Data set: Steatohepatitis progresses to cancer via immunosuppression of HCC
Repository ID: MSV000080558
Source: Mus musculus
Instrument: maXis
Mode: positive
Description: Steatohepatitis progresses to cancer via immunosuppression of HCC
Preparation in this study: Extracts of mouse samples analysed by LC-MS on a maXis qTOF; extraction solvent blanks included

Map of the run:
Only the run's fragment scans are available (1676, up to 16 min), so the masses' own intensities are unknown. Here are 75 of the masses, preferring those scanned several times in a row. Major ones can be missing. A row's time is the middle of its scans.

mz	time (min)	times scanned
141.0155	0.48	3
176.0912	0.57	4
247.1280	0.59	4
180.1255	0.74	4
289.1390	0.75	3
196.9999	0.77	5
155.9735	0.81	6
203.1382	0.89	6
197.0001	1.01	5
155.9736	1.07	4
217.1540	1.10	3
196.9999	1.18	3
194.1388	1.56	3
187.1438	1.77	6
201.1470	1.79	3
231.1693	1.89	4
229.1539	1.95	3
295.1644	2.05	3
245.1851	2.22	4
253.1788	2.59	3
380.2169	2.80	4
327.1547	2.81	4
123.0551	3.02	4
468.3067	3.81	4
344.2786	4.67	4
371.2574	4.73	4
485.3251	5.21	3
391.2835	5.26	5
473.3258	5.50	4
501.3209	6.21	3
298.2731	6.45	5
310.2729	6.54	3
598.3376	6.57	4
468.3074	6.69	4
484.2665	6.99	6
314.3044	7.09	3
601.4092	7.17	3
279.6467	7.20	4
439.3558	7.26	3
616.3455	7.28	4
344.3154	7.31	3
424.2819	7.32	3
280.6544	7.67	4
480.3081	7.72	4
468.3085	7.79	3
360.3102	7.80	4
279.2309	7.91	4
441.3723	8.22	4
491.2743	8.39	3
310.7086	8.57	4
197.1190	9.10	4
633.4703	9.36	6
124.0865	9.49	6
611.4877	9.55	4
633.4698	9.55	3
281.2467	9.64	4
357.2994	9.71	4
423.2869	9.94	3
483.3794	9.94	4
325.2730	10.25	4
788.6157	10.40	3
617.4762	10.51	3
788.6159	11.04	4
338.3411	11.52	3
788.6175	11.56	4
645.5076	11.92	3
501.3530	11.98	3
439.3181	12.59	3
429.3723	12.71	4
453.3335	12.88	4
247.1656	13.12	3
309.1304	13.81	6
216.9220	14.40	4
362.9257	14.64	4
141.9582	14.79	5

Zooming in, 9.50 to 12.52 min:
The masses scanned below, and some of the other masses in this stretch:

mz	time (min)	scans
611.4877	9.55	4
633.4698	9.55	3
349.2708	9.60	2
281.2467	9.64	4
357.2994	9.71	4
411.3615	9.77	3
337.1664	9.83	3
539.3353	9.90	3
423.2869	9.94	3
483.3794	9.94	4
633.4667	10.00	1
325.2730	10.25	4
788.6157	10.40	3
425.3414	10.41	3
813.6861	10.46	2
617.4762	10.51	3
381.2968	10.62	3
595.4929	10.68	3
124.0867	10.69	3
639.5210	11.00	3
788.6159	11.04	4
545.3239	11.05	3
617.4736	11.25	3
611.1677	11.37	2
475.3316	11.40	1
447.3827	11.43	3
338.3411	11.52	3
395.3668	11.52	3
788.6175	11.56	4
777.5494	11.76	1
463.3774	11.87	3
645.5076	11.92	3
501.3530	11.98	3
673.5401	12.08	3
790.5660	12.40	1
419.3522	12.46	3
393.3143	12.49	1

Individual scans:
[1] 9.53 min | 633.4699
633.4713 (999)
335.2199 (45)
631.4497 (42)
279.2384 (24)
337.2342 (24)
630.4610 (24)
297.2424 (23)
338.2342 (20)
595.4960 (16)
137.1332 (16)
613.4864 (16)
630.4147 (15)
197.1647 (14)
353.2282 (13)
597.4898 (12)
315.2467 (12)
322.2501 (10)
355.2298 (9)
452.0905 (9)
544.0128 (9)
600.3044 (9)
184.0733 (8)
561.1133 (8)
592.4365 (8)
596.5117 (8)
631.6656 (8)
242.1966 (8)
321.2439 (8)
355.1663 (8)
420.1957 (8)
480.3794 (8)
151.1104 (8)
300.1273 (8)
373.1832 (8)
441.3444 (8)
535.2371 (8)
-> Tentative composition C36H66NaO7+. A better scan would help confirm this.

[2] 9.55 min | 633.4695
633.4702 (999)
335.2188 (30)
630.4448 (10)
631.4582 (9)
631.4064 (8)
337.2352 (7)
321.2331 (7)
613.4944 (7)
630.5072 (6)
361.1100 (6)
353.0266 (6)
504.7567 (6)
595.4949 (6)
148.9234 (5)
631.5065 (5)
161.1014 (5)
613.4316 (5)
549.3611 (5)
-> Tentative composition C36H66NaO7+. A better scan would help confirm this.

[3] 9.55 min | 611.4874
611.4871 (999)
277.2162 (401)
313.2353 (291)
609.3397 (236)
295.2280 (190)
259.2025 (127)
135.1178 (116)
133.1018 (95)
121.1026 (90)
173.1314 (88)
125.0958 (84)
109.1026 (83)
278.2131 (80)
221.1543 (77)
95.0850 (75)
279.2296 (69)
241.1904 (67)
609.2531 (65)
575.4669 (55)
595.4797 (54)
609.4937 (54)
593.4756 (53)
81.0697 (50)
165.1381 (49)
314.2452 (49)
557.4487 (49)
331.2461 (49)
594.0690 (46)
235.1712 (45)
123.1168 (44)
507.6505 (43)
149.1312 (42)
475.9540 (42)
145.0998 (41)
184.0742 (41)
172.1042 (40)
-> Tentative composition C36H67O7+.
Peak assignments:
- 81.0697 = C6H9+
- 95.0850 = C7H11+
- 123.1168 = C9H15+
- 125.0958 = C8H13O+
- 133.1018 = C10H13+
- 145.0998 = C11H13+
- 149.1312 = C11H17+
- 173.1314 = C13H17+
- 221.1543 = C14H21O2+
- 277.2162 = C18H29O2+
- 279.2296 = C18H31O2+
- 295.2280 = C18H31O3+
- 313.2353 = C18H33O4+
- 331.2461 = C18H35O5+
- 575.4669 = C36H63O5+ (loss of 2 H2O)
- 593.4756 = C36H65O6+ (loss of H2O)
- 611.4871 = C36H67O7+ (precursor)
Ranked candidates for C36H66O7 [M+H]+:
- CCCCCCCCCCCCC(O)C1CCC(C(O)CCC(O)CCCCCCCCC(O)CC2=CC(C)OC2=O)O1: 14%
- CCCCCCCCCCCCC(O)C1CCC(C(O)CCCCC(O)CCCCCCC2CC(CC(C)=O)C(=O)O2)O1: 8%
- CCCCCCCCCCCCCC(O)C1CCC(C(O)CCCCC(O)CCCCCC2CC(CC(C)=O)C(=O)O2)O1: 8%
- none of these: 70%

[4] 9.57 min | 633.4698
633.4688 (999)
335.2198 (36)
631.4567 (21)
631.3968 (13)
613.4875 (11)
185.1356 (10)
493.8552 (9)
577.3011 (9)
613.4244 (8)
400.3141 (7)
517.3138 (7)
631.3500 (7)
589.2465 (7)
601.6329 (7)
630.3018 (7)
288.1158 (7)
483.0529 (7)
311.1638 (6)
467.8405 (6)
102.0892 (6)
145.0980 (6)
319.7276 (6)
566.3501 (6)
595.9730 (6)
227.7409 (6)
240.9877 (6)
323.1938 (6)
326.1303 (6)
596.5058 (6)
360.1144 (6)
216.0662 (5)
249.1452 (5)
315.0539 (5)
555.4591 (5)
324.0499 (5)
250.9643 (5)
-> Tentative composition C36H66NaO7+. A better scan would help confirm this.

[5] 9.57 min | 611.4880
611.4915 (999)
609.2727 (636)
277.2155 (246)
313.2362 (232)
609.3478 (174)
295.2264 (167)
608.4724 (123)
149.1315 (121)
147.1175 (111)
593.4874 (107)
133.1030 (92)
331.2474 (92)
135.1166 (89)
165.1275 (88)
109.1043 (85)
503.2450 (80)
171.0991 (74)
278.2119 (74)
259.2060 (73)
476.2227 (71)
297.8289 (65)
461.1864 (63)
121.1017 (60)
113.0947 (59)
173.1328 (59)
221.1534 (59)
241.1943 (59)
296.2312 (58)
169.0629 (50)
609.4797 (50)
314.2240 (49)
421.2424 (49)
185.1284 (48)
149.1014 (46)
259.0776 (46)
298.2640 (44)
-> Tentative composition C36H67O7+. A better scan would help confirm this.

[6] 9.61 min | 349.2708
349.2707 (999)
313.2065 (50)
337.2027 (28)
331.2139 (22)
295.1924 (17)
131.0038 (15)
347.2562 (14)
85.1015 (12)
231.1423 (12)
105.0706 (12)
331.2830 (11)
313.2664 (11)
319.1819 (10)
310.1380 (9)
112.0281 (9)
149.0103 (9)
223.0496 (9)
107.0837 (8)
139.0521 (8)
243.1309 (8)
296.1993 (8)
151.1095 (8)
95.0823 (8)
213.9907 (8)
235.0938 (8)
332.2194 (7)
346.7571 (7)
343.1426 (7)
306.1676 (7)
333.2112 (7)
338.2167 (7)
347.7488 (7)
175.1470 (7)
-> Low-mass fragments fit 105.0706 C8H9+, 85.1015 C6H13+. No confident formula. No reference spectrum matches.

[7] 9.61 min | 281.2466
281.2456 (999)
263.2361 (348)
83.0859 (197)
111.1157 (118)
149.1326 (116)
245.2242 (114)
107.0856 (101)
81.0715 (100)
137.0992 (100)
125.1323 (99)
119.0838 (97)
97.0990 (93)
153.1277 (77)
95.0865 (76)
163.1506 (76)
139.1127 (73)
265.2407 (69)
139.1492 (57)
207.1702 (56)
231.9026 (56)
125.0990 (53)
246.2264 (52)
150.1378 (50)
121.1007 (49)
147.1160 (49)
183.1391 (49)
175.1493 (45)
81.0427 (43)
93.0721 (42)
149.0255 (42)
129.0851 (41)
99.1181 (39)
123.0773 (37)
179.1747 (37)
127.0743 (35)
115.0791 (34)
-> Ion formula C18H33O2+; adduct and structure open.

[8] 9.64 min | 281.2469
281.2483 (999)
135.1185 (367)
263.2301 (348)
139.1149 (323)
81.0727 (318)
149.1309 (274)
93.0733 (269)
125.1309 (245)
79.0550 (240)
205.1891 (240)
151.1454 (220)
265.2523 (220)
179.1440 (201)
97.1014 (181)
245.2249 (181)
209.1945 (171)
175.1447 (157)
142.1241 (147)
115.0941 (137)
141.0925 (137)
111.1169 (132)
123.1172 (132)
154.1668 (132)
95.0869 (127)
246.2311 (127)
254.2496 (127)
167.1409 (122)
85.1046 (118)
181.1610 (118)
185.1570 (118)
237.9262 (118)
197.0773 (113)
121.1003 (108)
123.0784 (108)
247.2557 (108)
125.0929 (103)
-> Ion formula C18H33O2+; adduct and structure open. Much of the strong signal is not assigned to this ion.

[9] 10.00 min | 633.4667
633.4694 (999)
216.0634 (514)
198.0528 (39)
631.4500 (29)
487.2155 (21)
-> Tentative composition C36H66NaO7+. Another ion of the same compound would help confirm this.
Peak assignments:
- 216.0634 = C9H12O6+•
- 633.4694 = C36H66NaO7+ (precursor)

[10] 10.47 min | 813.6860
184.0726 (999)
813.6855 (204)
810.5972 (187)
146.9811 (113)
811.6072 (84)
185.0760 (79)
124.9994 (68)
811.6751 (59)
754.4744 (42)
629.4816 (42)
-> C47H94N2O6P+; most likely C47H93N2O6P as [M+H]+. No structure assigned. Class: Sphingolipids.
Peak assignments:
- 124.9994 = C2H6O4P+
- 184.0726 = C5H15NO4P+
- 813.6855 = C47H94N2O6P+ (precursor)

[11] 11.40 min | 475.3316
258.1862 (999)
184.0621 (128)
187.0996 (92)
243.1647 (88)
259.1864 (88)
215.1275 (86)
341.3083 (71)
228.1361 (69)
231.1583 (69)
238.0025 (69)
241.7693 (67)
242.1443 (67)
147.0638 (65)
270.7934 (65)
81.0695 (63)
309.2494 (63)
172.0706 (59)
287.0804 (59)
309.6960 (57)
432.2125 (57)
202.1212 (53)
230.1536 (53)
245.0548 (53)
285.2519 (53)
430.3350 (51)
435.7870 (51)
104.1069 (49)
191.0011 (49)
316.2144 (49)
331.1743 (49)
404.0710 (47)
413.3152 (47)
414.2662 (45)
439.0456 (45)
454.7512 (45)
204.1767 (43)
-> Low-mass fragments fit 172.0706 C6H10N3O3+, 81.0695 C6H9+. No confident formula. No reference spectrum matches.

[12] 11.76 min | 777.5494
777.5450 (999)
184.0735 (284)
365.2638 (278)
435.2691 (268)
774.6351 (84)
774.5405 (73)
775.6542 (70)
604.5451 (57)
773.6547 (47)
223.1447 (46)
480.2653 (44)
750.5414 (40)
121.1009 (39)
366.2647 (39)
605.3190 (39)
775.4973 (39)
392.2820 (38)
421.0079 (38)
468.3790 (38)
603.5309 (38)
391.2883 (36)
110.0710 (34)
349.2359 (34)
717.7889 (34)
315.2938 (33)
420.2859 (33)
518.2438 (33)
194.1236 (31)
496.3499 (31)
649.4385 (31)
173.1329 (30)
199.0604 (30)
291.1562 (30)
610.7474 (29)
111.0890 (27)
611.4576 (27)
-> Precursor loses HCN to 750.5414. Low-mass fragments fit 173.1329 C13H17+, 121.1009 C9H13+. No confident formula. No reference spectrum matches.

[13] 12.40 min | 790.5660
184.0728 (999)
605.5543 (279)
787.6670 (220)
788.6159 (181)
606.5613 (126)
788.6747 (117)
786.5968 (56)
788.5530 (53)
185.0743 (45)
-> Tentative composition C44H82NNaO7P+. Another ion of the same compound would help confirm this.
Peak assignments:
- 605.5543 = C42H71NO+•
- 606.5613 = C42H72NO+

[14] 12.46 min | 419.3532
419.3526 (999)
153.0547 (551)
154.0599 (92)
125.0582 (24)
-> C27H47O3+; most likely C27H46O3 as [M+H]+. No structure assigned. A better scan would help confirm this.
Peak assignments:
- 153.0547 = C8H9O3+
- 419.3526 = C27H47O3+ (precursor)

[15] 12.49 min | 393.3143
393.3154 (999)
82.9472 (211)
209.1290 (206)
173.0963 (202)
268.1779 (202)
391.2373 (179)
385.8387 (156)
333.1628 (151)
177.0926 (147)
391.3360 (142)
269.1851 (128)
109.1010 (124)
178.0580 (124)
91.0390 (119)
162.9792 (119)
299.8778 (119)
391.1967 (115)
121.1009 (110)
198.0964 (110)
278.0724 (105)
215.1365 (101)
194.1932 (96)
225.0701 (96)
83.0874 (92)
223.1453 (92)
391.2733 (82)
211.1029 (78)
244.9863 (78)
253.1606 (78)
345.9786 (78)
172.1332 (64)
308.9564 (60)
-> Tentative composition C28H41O+. A better scan would help confirm this. Much of the strong signal is not assigned to this ion.

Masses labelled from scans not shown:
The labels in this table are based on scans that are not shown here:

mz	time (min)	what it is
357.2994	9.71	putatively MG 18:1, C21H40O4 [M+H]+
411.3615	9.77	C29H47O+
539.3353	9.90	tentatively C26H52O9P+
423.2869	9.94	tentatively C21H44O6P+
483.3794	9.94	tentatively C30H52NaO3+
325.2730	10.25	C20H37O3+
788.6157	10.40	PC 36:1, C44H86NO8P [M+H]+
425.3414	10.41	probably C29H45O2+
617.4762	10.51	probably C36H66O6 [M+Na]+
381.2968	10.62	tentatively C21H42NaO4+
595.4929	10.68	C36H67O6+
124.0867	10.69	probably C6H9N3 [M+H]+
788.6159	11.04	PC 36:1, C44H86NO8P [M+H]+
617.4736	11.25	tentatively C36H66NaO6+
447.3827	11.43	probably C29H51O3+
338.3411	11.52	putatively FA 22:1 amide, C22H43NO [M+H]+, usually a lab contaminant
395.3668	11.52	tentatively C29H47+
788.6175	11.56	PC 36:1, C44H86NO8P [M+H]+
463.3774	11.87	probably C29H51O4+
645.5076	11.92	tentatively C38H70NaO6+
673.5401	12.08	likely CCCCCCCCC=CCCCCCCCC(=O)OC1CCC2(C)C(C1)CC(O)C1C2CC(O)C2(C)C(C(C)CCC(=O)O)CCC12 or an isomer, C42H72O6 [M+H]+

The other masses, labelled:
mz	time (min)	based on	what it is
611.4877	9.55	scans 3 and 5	tentatively C36H67O7+
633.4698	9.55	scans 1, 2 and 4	tentatively C36H66NaO7+
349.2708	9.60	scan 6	unlabelled
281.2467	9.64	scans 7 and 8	probably C18H33O2+
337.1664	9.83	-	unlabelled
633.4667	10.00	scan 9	tentatively C36H66NaO7+
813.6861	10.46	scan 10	probably C47H93N2O6P [M+H]+
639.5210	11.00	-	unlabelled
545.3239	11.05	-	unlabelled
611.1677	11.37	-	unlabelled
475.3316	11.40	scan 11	unlabelled
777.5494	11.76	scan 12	unlabelled
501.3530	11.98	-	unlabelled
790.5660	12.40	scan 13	tentatively C44H82NNaO7P+
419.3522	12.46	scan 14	probably C27H46O3 [M+H]+
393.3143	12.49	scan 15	tentatively C28H41O+ (the spectrum may be mixed)